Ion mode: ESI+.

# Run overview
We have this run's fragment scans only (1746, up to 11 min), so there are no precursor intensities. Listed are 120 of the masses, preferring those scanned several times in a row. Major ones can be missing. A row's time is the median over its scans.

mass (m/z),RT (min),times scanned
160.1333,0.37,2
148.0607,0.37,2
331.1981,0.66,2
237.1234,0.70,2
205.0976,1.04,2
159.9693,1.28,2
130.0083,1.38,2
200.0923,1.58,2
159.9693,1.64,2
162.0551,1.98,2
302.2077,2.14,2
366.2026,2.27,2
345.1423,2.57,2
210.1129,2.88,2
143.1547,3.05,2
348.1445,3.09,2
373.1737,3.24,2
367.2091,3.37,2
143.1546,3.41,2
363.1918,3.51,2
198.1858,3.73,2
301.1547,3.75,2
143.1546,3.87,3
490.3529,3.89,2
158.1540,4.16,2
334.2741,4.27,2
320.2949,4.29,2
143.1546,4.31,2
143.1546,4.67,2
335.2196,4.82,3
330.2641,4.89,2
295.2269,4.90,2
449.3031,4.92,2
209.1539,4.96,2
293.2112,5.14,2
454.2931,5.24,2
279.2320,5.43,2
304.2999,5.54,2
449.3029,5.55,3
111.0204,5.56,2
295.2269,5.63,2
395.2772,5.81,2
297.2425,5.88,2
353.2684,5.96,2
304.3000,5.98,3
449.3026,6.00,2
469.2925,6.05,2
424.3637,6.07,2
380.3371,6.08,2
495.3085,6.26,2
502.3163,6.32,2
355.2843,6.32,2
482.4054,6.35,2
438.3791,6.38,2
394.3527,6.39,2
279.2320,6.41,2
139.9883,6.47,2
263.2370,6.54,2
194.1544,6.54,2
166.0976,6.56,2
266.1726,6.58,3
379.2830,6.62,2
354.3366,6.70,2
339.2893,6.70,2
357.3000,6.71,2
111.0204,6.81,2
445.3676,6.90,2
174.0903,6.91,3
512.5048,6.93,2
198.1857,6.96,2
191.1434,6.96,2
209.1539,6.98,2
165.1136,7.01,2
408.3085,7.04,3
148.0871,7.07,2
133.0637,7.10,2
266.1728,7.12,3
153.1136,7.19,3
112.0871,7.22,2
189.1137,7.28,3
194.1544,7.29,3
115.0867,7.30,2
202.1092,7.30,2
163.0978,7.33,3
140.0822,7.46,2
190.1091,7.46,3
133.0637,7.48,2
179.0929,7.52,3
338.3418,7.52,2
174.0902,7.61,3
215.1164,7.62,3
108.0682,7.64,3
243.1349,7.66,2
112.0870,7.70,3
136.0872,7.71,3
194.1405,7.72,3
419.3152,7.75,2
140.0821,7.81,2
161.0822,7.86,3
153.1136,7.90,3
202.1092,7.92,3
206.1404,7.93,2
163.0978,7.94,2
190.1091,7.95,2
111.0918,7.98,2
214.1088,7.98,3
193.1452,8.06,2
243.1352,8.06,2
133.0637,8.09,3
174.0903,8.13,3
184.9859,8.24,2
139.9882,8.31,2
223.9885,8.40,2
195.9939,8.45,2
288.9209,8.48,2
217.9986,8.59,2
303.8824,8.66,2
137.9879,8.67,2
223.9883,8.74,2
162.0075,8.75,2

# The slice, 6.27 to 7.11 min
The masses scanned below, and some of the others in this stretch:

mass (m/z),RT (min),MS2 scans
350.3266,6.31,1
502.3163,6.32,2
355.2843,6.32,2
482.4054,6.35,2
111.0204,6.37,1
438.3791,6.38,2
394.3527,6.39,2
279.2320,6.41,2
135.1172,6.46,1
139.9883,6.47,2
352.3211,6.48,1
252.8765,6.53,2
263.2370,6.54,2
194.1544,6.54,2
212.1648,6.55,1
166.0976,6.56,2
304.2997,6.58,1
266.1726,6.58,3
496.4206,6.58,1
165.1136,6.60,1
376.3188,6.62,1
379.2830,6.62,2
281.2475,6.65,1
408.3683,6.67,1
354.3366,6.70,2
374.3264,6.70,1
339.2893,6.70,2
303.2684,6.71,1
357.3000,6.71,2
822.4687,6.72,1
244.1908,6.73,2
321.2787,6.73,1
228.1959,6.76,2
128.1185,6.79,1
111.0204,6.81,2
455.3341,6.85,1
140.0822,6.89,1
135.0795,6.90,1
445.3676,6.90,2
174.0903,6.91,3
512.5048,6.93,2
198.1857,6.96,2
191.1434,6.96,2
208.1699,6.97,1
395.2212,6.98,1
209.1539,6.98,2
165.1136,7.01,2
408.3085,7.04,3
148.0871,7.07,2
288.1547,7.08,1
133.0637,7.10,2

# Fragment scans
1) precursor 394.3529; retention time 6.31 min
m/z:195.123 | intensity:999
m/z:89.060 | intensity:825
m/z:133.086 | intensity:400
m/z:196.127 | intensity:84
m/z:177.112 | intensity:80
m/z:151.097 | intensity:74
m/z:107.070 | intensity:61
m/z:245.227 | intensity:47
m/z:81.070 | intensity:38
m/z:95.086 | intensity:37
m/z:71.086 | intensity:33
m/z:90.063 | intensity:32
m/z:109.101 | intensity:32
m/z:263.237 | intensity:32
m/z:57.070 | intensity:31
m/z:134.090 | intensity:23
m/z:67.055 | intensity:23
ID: Ion C21H48NO5+, likely [M+NH4]+ of C21H44O5; structure open. Confidence 0.97.
Peaks: 195.123 C8H19O5+; 151.097 C6H15O4+; 107.070 C4H11O3+
Candidates for C21H44O5 [M+NH4]+, with the chance of each: 2-[2-[2-(2-tridecoxyethoxy)ethoxy]ethoxy]ethanol, CCCCCCCCCCCCCOCCOCCOCCOCCO: 13%; 2-[2-[2-(2-tridecan-7-yloxyethoxy)ethoxy]ethoxy]ethanol, CCCCCCC(CCCCCC)OCCOCCOCCOCCO: 6%; CCCCCCCCCCCC(C)OCCOCCOCCOCCO (in silico): 4%; something else: 77%

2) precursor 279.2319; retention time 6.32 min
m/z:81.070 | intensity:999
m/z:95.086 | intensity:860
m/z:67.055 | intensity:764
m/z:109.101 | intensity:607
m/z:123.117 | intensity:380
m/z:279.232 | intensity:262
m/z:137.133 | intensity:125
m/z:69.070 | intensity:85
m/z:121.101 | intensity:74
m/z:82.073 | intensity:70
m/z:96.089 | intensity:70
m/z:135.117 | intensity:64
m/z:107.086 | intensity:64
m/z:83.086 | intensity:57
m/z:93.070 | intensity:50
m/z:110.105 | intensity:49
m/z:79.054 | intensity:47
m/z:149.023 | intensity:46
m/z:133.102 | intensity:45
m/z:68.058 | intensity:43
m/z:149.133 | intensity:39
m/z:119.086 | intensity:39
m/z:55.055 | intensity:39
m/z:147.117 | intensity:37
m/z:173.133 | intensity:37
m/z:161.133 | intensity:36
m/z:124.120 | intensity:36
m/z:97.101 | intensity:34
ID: Ion formula C18H31O2+; adduct and structure open. May be an in-source fragment. Confidence 1.00.
Peaks: 279.232 C18H31O2+ precursor; 137.133 C10H17+; 135.117 C10H15+; 133.102 C10H13+; 123.117 C9H15+; 121.101 C9H13+; 109.101 C8H13+; 107.086 C8H11+; 95.086 C7H11+; 93.070 C7H9+; 83.086 C6H11+; 81.070 C6H9+; 79.054 C6H7+; 69.070 C5H9+; 67.055 C5H7+

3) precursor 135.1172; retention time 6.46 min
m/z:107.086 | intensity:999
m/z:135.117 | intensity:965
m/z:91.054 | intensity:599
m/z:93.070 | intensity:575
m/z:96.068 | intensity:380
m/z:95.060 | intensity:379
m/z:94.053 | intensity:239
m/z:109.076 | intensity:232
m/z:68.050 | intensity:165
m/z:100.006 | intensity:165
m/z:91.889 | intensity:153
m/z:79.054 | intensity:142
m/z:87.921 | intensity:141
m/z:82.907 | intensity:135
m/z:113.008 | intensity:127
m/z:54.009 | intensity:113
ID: Ion formula C10H15+; adduct and structure open. May be an in-source fragment. Confidence 0.92.
Peaks: 135.117 C10H15+ precursor; 107.086 C8H11+ (loss of C2H4); 93.070 C7H9+ (loss of C3H6); 91.054 C7H7+ (loss of C3H8); 79.054 C6H7+ (loss of C4H8)

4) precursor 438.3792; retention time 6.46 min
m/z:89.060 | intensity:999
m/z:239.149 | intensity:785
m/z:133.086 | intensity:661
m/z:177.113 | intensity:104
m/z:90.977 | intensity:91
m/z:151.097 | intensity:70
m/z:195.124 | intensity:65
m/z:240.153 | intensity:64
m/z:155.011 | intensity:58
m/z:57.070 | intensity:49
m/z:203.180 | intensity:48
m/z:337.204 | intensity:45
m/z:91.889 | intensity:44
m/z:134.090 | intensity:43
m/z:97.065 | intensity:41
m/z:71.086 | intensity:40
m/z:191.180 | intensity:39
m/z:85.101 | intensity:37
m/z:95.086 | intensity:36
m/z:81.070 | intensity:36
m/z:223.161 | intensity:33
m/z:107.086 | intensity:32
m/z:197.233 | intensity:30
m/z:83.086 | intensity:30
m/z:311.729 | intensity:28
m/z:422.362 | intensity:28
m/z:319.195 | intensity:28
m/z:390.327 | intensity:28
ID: Ion C23H52NO6+, likely [M+NH4]+ of C23H48O6; structure open. Confidence 0.94.
Peaks: 239.149 C10H23O6+; 203.180 C15H23+; 195.124 C8H19O5+; 151.097 C6H15O4+; 97.065 C6H9O+; 57.070 C4H9+
Candidates for C23H48O6 [M+NH4]+, with the chance of each: 2-[2-[2-[2-(2-tridecoxyethoxy)ethoxy]ethoxy]ethoxy]ethanol, CCCCCCCCCCCCCOCCOCCOCCOCCOCCO: 14%; CCCCCCCCCCCC(C)OCCOCCOCCOCCOCCO (in silico): 9%; CCCCCCCC(CCCCC)OCCOCCOCCOCCOCCO: 3%; something else: 74%

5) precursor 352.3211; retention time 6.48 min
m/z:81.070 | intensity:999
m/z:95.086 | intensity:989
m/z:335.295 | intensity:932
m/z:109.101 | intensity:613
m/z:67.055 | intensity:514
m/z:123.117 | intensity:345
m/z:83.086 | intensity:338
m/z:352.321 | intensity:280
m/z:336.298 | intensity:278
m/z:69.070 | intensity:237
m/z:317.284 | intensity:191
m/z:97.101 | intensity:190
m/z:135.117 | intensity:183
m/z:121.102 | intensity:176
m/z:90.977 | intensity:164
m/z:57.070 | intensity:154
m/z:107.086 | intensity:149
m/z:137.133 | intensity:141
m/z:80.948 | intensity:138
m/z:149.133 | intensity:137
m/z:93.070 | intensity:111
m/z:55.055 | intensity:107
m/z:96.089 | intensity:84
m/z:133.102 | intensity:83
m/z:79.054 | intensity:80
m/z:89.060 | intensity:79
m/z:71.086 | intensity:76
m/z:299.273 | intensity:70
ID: Ion formula C22H42NO2+; adduct and structure open. Confidence 1.00.
Peaks: 352.321 C22H42NO2+ precursor; 335.295 C22H39O2+ (loss of NH3); 317.284 C22H37O+ (loss of H2O + NH3); 299.273 C22H35+ (loss of 2 H2O + NH3); 149.133 C11H17+; 137.133 C10H17+; 135.117 C10H15+; 133.102 C10H13+; 123.117 C9H15+; 121.102 C9H13+; 109.101 C8H13+; 107.086 C8H11+; 97.101 C7H13+; 95.086 C7H11+; 93.070 C7H9+; 83.086 C6H11+; 81.070 C6H9+; 79.054 C6H7+; 71.086 C5H11+; 69.070 C5H9+; 67.055 C5H7+; 57.070 C4H9+; 55.055 C4H7+

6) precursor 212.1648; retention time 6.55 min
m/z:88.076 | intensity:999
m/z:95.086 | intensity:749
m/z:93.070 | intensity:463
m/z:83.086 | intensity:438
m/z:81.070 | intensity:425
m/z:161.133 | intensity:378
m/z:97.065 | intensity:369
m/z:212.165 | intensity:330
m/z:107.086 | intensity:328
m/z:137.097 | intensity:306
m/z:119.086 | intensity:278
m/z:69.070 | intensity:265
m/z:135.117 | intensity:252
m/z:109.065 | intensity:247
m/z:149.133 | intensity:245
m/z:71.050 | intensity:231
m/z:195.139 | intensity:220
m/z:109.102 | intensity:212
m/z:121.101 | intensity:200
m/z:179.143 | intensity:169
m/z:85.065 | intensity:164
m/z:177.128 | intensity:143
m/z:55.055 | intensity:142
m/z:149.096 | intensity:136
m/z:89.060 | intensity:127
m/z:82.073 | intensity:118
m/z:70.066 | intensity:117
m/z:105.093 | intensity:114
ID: Ion formula C12H22NO2+; adduct and structure open. Confidence 0.99.
Peaks: 212.165 C12H22NO2+ precursor; 195.139 C12H19O2+ (loss of NH3); 177.128 C12H17O+ (loss of H2O + NH3); 149.133 C11H17+ (loss of CH5NO2); 149.096 C10H13O+; 137.097 C9H13O+ (loss of C3H9NO); 135.117 C10H15+ (loss of C2H7NO2); 121.101 C9H13+ (loss of C3H9NO2); 119.086 C9H11+; 109.102 C8H13+; 109.065 C7H9O+; 107.086 C8H11+; 97.065 C6H9O+; 95.086 C7H11+; 93.070 C7H9+; 88.076 C4H10NO+; 85.065 C5H9O+; 83.086 C6H11+; 81.070 C6H9+; 71.050 C4H7O+; 70.066 C4H8N+; 69.070 C5H9+; 55.055 C4H7+

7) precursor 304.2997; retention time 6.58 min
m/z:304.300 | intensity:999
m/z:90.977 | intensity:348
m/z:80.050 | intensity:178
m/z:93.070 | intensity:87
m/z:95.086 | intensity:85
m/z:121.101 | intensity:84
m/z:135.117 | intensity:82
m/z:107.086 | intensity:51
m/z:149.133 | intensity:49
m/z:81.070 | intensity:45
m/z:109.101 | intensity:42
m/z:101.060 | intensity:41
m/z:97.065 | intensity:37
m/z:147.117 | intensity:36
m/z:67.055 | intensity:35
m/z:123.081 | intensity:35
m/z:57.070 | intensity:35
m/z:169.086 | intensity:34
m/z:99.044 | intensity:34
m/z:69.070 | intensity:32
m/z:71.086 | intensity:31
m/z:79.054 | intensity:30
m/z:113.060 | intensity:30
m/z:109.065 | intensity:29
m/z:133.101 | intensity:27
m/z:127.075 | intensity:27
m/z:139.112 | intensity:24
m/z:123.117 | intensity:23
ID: Ion formula C21H38N+; adduct and structure open. Confidence 1.00.
Peaks: 304.300 C21H38N+ precursor; 149.133 C11H17+; 147.117 C11H15+; 135.117 C10H15+; 133.101 C10H13+; 123.117 C9H15+; 121.101 C9H13+; 109.101 C8H13+; 107.086 C8H11+; 95.086 C7H11+; 93.070 C7H9+; 81.070 C6H9+; 80.050 C5H6N+; 79.054 C6H7+; 71.086 C5H11+; 69.070 C5H9+; 67.055 C5H7+; 57.070 C4H9+

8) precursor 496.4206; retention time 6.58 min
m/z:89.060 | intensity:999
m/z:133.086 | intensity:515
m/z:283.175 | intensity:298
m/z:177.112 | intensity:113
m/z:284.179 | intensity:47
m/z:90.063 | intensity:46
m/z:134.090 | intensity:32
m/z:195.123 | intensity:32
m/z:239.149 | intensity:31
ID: Ion C26H58NO7+, likely [M+NH4]+ of C26H54O7; structure open. Confidence 0.91.
Peaks: 283.175 C12H27O7+

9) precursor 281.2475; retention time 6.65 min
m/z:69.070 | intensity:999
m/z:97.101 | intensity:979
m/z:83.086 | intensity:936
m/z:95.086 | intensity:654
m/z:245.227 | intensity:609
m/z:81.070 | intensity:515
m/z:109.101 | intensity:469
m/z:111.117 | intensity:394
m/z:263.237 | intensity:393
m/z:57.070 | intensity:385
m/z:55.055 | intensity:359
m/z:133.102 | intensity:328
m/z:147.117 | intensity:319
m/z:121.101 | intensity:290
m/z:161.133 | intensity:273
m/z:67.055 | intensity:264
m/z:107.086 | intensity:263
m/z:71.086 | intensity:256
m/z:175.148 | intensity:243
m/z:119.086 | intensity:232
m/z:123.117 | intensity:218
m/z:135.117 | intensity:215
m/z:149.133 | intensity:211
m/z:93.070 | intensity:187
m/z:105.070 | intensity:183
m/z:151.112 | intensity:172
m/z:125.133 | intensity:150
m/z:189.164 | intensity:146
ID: Ion formula C18H33O2+; adduct and structure open. Confidence 1.00.
Peaks: 263.237 C18H31O+ (loss of H2O); 245.227 C18H29+ (loss of 2 H2O); 151.112 C10H15O+; 149.133 C11H17+; 147.117 C11H15+; 135.117 C10H15+; 133.102 C10H13+; 125.133 C9H17+; 123.117 C9H15+; 121.101 C9H13+; 119.086 C9H11+; 111.117 C8H15+; 109.101 C8H13+; 107.086 C8H11+; 105.070 C8H9+; 97.101 C7H13+; 95.086 C7H11+; 93.070 C7H9+; 83.086 C6H11+; 81.070 C6H9+; 71.086 C5H11+; 69.070 C5H9+; 67.055 C5H7+; 57.070 C4H9+; 55.055 C4H7+

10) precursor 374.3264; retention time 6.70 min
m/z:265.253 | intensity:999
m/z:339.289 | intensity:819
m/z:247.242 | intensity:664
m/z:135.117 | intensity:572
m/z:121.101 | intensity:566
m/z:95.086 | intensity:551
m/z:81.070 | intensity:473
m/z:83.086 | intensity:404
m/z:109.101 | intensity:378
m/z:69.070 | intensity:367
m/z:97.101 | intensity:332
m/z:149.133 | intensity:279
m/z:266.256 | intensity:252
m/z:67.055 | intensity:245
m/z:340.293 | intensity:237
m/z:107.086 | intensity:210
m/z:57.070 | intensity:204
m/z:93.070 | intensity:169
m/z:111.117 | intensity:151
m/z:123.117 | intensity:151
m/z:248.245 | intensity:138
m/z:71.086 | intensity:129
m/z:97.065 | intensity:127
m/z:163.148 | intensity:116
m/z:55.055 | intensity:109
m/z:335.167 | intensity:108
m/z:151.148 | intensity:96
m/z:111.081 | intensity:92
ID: Lipid MG 18:1 (C21H40O4, [M+NH4]+), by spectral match.
Peaks: 339.289 C21H39O3+ (loss of H2O + NH3); 265.253 C18H33O+; 247.242 C18H31+; 163.148 C12H19+; 151.148 C11H19+; 149.133 C11H17+; 135.117 C10H15+; 123.117 C9H15+; 121.101 C9H13+; 111.117 C8H15+; 111.081 C7H11O+; 109.101 C8H13+; 107.086 C8H11+; 97.101 C7H13+; 97.065 C6H9O+; 95.086 C7H11+; 93.070 C7H9+; 83.086 C6H11+; 81.070 C6H9+; 71.086 C5H11+

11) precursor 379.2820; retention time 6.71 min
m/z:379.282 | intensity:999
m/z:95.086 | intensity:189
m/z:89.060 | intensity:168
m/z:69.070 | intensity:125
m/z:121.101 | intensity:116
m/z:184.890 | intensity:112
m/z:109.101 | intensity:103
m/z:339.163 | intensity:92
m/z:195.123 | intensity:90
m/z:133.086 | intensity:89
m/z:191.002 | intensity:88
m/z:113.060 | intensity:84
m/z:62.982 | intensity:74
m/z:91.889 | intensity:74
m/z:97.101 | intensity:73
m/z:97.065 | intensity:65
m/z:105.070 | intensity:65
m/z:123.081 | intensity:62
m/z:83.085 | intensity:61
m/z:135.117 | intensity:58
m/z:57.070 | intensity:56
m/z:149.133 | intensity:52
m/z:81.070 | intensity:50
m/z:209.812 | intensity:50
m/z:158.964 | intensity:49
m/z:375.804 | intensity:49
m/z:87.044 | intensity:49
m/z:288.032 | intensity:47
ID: Comes out with scan 10, and the two masses fit one molecule, C21H40O4, as [M+NH4]+ there and [M+Na]+ here. [M+Na]+ of MG 18:1, C21H40O4. This ion alone may not settle the call. Confidence 0.91.
Peaks: 379.282 C21H40NaO4+ precursor; 149.133 C11H17+; 135.117 C10H15+; 123.081 C8H11O+; 121.101 C9H13+; 113.060 C6H9O2+; 109.101 C8H13+; 105.070 C8H9+; 97.101 C7H13+; 97.065 C6H9O+; 95.086 C7H11+; 87.044 C4H7O2+; 83.085 C6H11+; 81.070 C6H9+; 69.070 C5H9+; 57.070 C4H9+

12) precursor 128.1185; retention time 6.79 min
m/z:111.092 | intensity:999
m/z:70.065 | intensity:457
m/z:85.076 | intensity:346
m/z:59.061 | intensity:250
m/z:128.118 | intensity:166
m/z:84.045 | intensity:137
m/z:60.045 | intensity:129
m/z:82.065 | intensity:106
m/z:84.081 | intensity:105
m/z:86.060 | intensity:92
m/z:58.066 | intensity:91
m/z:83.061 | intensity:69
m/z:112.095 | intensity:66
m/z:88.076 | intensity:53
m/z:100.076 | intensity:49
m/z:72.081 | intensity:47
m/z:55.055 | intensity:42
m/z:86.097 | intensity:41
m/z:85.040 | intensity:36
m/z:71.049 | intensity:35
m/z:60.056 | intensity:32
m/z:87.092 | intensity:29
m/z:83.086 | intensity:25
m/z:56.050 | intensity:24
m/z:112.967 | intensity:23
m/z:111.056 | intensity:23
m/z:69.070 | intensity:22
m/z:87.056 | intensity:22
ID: Ion formula C6H14N3+; adduct and structure open. Confidence 1.00.
Peaks: 128.118 C6H14N3+ precursor; 111.092 C6H11N2+ (loss of NH3); 86.097 C5H12N+ (loss of CH2N2); 85.076 C4H9N2+ (loss of C2H5N); 84.081 C5H10N+ (loss of CH4N2); 83.061 C4H7N2+ (loss of C2H7N); 82.065 C5H8N+ (loss of CH6N2); 72.081 C4H10N+ (loss of C2H4N2); 70.065 C4H8N+ (loss of C2H6N2); 59.061 C2H7N2+ (loss of C4H7N); 58.066 C3H8N+ (loss of C3H6N2); 55.055 C4H7+ (loss of C2H7N3)
Candidates for C6H13N3 [M+H]+, with the chance of each: 2-(2-methyl-4,5-dihydroimidazol-1-yl)ethanamine, CC1=NCCN1CCN: 10%; something else: 90%

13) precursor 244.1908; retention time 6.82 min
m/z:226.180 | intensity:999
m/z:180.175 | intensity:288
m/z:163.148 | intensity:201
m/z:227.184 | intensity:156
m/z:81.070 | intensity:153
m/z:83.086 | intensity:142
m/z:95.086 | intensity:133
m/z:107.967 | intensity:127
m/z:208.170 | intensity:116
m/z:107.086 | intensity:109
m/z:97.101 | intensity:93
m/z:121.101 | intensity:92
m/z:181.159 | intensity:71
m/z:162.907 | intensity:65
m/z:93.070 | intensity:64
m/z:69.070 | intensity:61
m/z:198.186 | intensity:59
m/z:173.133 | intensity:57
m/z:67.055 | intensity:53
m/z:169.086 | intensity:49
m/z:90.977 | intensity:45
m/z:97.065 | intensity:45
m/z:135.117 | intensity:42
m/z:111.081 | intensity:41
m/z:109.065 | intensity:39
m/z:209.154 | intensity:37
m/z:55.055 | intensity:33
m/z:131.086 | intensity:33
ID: Ion C13H26NO3+, likely [M+H]+ of C13H25NO3; structure open. Confidence 0.96. Class: Fatty Acyls.
Peaks: 226.180 C13H24NO2+ (loss of H2O); 208.170 C13H22NO+ (loss of 2 H2O); 198.186 C12H24NO+ (loss of CH2O2); 181.159 C12H21O+ (loss of CH5NO2); 180.175 C12H22N+ (loss of CH2O2 + H2O); 173.133 C13H17+; 163.148 C12H19+; 135.117 C10H15+; 121.101 C9H13+; 111.081 C7H11O+; 107.086 C8H11+; 97.101 C7H13+; 97.065 C6H9O+; 95.086 C7H11+; 93.070 C7H9+; 83.086 C6H11+; 81.070 C6H9+; 69.070 C5H9+; 67.055 C5H7+
Candidates for C13H25NO3 [M+H]+, with the chance of each: 13-amino-13-oxotridecanoic acid, NC(=O)CCCCCCCCCCCC(=O)O (in silico): 21%; something else: 79%

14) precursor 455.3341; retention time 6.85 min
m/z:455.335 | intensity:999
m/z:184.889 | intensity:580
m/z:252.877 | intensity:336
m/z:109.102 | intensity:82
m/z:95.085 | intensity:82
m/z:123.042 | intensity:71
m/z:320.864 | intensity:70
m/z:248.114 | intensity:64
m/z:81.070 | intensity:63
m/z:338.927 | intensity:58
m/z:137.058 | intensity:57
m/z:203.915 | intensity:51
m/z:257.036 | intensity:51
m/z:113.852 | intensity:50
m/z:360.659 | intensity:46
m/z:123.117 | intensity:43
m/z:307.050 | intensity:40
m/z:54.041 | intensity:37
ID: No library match. No formula scored well. Fragments with one fitting formula: 123.117 C9H15+, 109.102 C8H13+, 95.085 C7H11+, 81.070 C6H9+.

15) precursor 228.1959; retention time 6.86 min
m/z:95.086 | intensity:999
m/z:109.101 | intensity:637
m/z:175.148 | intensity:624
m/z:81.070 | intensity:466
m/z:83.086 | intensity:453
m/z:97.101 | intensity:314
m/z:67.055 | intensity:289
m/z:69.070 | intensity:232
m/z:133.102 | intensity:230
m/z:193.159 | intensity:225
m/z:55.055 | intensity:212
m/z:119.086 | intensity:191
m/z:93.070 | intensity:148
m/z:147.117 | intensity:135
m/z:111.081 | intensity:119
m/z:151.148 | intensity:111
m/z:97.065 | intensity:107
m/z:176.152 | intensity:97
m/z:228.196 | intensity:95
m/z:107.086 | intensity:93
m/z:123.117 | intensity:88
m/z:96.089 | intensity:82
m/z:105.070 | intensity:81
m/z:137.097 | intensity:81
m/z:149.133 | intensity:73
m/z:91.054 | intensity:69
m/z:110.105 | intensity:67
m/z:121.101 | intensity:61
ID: Ion formula C13H26NO2+; adduct and structure open. Confidence 1.00. Class: Fatty Acyls.
Peaks: 228.196 C13H26NO2+ precursor; 193.159 C13H21O+ (loss of H2O + NH3); 175.148 C13H19+ (loss of 2 H2O + NH3); 151.148 C11H19+ (loss of C2H7NO2); 149.133 C11H17+; 147.117 C11H15+; 133.102 C10H13+; 123.117 C9H15+; 121.101 C9H13+; 119.086 C9H11+; 111.081 C7H11O+; 109.101 C8H13+; 107.086 C8H11+; 105.070 C8H9+; 97.101 C7H13+; 97.065 C6H9O+; 95.086 C7H11+; 93.070 C7H9+; 91.054 C7H7+; 83.086 C6H11+; 81.070 C6H9+; 69.070 C5H9+; 67.055 C5H7+; 55.055 C4H7+

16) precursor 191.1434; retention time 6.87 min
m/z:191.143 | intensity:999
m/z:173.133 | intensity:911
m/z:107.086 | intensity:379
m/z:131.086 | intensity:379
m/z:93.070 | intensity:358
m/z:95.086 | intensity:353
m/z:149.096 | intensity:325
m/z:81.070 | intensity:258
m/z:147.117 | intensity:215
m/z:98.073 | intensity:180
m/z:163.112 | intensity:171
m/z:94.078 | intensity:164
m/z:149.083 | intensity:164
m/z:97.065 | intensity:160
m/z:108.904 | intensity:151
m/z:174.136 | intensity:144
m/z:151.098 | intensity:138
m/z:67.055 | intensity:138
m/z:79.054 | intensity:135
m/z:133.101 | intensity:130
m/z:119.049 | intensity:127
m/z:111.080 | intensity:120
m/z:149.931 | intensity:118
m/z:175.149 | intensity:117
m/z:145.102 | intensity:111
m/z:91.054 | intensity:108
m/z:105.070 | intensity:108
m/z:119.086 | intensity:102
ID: Ion formula C13H19O+; adduct and structure open. Confidence 1.00.
Peaks: 191.143 C13H19O+ precursor; 173.133 C13H17+ (loss of H2O); 163.112 C11H15O+ (loss of C2H4); 149.096 C10H13O+ (loss of C3H6); 147.117 C11H15+ (loss of C2H4O); 145.102 C11H13+ (loss of C2H6O); 133.101 C10H13+ (loss of C3H6O); 131.086 C10H11+ (loss of C3H8O); 119.086 C9H11+ (loss of C4H8O); 119.049 C8H7O+ (loss of C5H12); 111.080 C7H11O+ (loss of C6H8); 107.086 C8H11+ (loss of C5H8O); 105.070 C8H9+ (loss of C5H10O); 97.065 C6H9O+ (loss of C7H10); 95.086 C7H11+ (loss of C6H8O); 93.070 C7H9+ (loss of C6H10O); 91.054 C7H7+; 81.070 C6H9+; 79.054 C6H7+; 67.055 C5H7+

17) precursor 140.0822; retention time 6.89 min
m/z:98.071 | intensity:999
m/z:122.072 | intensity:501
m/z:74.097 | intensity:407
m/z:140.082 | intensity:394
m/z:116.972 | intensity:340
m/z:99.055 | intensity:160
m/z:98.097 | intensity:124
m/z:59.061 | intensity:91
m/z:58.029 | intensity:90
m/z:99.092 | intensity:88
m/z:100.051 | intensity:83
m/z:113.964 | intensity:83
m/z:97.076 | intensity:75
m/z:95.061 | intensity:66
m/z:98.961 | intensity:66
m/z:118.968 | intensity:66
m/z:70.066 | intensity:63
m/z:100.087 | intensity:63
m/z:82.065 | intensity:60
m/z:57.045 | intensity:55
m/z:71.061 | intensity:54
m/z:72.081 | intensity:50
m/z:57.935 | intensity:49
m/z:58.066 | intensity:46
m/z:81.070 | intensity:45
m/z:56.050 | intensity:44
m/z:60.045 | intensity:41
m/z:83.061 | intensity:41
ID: Ion C6H10N3O+, likely [M+H]+ of C6H9N3O; structure open. Confidence 0.91.
Peaks: 140.082 C6H10N3O+ precursor; 122.072 C6H8N3+ (loss of H2O); 100.051 C3H6N3O+ (loss of C3H4); 99.055 C4H7N2O+ (loss of C2H3N); 98.071 C4H8N3+ (loss of C2H2O); 97.076 C5H9N2+ (loss of HNCO); 95.061 C5H7N2+ (loss of CH3NO); 83.061 C4H7N2+ (loss of C2H3NO); 82.065 C5H8N+ (loss of CH2N2O); 72.081 C4H10N+ (loss of C2N2O); 71.061 C3H7N2+ (loss of C3H3NO); 70.066 C4H8N+ (loss of C2H2N2O); 60.045 C2H6NO+ (loss of C4H4N2); 59.061 C2H7N2+ (loss of C4H3NO); 58.066 C3H8N+ (loss of C3H2N2O); 58.029 C2H4NO+ (loss of C4H6N2); 57.045 C2H5N2+ (loss of C4H5NO); 56.050 C3H6N+ (loss of C3H4N2O)

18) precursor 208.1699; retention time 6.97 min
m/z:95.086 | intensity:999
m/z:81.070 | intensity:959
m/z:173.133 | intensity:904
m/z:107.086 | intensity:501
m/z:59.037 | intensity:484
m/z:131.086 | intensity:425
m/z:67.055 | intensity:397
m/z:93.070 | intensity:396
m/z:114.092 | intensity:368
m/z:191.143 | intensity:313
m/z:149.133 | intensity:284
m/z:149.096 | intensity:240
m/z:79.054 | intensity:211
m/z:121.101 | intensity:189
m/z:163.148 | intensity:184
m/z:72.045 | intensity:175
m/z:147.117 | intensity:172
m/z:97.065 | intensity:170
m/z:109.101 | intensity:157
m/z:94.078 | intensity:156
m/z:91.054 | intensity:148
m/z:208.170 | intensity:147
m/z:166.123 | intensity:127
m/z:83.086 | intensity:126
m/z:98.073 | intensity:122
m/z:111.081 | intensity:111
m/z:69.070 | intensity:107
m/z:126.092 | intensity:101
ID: A weak lead: FA 13:3 amide, C13H21NO, [M+H]+. Confidence 0.55.
Peaks: 208.170 C13H22NO+ precursor; 191.143 C13H19O+ (loss of NH3); 173.133 C13H17+ (loss of H2O + NH3); 166.123 C10H16NO+ (loss of C3H6); 163.148 C12H19+ (loss of CH3NO); 149.133 C11H17+ (loss of C2H5NO); 149.096 C10H13O+ (loss of C3H9N); 147.117 C11H15+ (loss of C2H7NO); 131.086 C10H11+; 126.092 C7H12NO+ (loss of C6H10); 121.101 C9H13+ (loss of C4H9NO); 114.092 C6H12NO+ (loss of C7H10); 111.081 C7H11O+ (loss of C6H11N); 109.101 C8H13+ (loss of C5H9NO); 107.086 C8H11+; 97.065 C6H9O+; 95.086 C7H11+; 93.070 C7H9+; 91.054 C7H7+; 83.086 C6H11+; 81.070 C6H9+; 79.054 C6H7+; 72.045 C3H6NO+; 69.070 C5H9+; 67.055 C5H7+

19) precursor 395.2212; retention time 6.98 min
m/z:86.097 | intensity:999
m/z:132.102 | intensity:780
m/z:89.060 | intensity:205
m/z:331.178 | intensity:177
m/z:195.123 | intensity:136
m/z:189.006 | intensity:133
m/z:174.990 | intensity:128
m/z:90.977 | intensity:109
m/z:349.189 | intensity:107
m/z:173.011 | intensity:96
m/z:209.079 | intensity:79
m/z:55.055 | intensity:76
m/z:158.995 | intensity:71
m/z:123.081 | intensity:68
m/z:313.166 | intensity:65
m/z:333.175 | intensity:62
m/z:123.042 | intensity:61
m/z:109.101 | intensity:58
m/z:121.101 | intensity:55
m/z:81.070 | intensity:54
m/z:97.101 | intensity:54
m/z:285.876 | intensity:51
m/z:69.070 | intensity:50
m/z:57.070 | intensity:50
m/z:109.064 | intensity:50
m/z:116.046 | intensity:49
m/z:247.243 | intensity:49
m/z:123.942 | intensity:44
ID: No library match. No formula scored well. Fragments with one fitting formula: 132.102 C6H14NO2+, 123.081 C8H11O+, 121.101 C9H13+, 109.101 C8H13+, 97.101 C7H13+, 89.060 C4H9O2+, 86.097 C5H12N+, 81.070 C6H9+, 69.070 C5H9+, 57.070 C4H9+, 55.055 C4H7+.

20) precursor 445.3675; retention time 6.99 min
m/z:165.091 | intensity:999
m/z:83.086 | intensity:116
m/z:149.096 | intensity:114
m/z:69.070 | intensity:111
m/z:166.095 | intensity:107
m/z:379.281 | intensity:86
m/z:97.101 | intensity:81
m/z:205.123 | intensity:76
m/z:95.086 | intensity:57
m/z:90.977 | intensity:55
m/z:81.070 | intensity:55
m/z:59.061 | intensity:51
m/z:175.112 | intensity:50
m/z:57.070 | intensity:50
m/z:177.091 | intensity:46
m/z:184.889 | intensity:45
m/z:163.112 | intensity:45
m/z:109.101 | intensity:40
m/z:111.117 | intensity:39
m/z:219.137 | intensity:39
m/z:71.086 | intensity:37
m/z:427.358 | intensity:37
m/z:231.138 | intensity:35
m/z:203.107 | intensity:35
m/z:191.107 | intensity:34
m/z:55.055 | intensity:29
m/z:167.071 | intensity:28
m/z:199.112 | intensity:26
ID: Ion formula C29H49O3+; adduct and structure open. Confidence 1.00.
Peaks: 205.123 C13H17O2+; 177.091 C11H13O2+; 175.112 C12H15O+; 165.091 C10H13O2+; 163.112 C11H15O+; 149.096 C10H13O+; 97.101 C7H13+; 95.086 C7H11+; 83.086 C6H11+; 81.070 C6H9+; 69.070 C5H9+; 57.070 C4H9+

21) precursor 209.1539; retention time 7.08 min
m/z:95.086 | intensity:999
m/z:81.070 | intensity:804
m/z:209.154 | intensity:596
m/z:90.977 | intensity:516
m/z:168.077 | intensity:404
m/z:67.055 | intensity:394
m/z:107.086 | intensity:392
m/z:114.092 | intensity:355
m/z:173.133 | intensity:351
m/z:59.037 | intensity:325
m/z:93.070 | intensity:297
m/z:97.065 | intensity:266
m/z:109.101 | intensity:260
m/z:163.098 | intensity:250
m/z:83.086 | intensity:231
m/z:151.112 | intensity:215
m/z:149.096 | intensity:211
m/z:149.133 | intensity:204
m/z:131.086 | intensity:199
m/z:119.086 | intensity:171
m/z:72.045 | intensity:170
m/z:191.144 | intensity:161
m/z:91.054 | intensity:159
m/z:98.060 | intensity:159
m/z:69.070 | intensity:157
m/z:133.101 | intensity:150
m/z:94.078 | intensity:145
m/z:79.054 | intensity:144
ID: Ion formula C13H21O2+; adduct and structure open. Confidence 1.00.
Peaks: 209.154 C13H21O2+ precursor; 191.144 C13H19O+ (loss of H2O); 173.133 C13H17+ (loss of 2 H2O); 151.112 C10H15O+ (loss of C3H6O); 149.133 C11H17+ (loss of C2H4O2); 149.096 C10H13O+ (loss of C3H8O); 133.101 C10H13+ (loss of C3H8O2); 131.086 C10H11+; 119.086 C9H11+ (loss of C4H10O2); 109.101 C8H13+; 107.086 C8H11+; 97.065 C6H9O+; 95.086 C7H11+; 93.070 C7H9+; 91.054 C7H7+; 83.086 C6H11+; 81.070 C6H9+; 79.054 C6H7+; 69.070 C5H9+; 67.055 C5H7+

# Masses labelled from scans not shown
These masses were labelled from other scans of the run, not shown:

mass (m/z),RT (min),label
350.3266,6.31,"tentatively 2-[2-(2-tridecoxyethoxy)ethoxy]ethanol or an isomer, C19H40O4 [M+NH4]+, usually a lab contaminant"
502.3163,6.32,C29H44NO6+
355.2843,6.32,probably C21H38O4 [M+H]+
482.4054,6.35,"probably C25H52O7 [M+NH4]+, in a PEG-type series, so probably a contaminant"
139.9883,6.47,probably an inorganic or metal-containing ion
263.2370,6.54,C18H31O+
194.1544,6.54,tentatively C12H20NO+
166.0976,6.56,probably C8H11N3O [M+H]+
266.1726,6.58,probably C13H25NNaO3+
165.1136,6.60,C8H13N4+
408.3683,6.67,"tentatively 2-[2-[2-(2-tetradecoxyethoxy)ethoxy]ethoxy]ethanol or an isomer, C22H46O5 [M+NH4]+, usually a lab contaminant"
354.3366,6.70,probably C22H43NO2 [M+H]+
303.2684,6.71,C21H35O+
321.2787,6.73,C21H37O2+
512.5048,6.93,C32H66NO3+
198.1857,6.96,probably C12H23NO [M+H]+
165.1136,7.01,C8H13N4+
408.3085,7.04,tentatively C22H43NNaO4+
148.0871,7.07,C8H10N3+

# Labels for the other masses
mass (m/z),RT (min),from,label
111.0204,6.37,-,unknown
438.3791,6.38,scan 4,"probably C23H48O6 [M+NH4]+, in a PEG-type series, so probably a contaminant"
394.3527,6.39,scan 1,"probably C21H44O5 [M+NH4]+, in a PEG-type series, so probably a contaminant"
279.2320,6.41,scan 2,C18H31O2+
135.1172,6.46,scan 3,C10H15+
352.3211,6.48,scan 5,C22H42NO2+
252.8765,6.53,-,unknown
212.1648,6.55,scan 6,C12H22NO2+
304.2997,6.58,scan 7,C21H38N+
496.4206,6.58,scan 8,"probably C26H54O7 [M+NH4]+, in a PEG-type series, so probably a contaminant"
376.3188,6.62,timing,probably [M+Na]+ of the molecule that gives 354.3366 (C22H43NO2)
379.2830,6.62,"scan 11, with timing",probably [M+Na]+ of the molecule that gives 374.3264 (putatively MG 18:1)
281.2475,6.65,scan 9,C18H33O2+
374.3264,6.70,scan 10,"putatively MG 18:1, C21H40O4 [M+NH4]+"
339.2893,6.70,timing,probably [M+H-H2O]+ of the molecule that gives 374.3264 (putatively MG 18:1)
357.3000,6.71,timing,probably [M+H]+ of the molecule that gives 374.3264 (putatively MG 18:1)
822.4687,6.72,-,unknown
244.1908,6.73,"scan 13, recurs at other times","probably C13H25NO3 [M+H]+ (perhaps background, or a peak's tail)"
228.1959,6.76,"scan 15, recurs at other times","C13H26NO2+ (perhaps background, or a peak's tail)"
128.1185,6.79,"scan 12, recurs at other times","C6H14N3+ (perhaps background, or a peak's tail)"
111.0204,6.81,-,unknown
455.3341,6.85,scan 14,unknown
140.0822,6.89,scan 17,probably C6H9N3O [M+H]+
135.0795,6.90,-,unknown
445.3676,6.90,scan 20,C29H49O3+
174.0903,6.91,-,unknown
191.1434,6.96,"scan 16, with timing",probably [M+H-NH3]+ of the molecule that gives 208.1699 (tentatively FA 13:3 amide)
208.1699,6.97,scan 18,"tentatively FA 13:3 amide, C13H21NO [M+H]+"
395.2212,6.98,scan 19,unknown
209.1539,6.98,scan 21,C13H21O2+
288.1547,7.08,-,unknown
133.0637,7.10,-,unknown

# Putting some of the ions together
- At 6.70 min, 2 masses probably come from one molecule, C22H43NO2: 354.3366 [M+H]+ and 376.3188 [M+Na]+.
- At 6.70 min, 4 masses probably come from one molecule, putatively MG 18:1 (C21H40O4): 374.3264 [M+NH4]+, 357.3000 [M+H]+, 379.2830 [M+Na]+ and 339.2893 [M+H-H2O]+.
- At 6.97 min, 2 masses probably come from one molecule, tentatively FA 13:3 amide (C13H21NO): 208.1699 [M+H]+ and 191.1434 [M+H-NH3]+.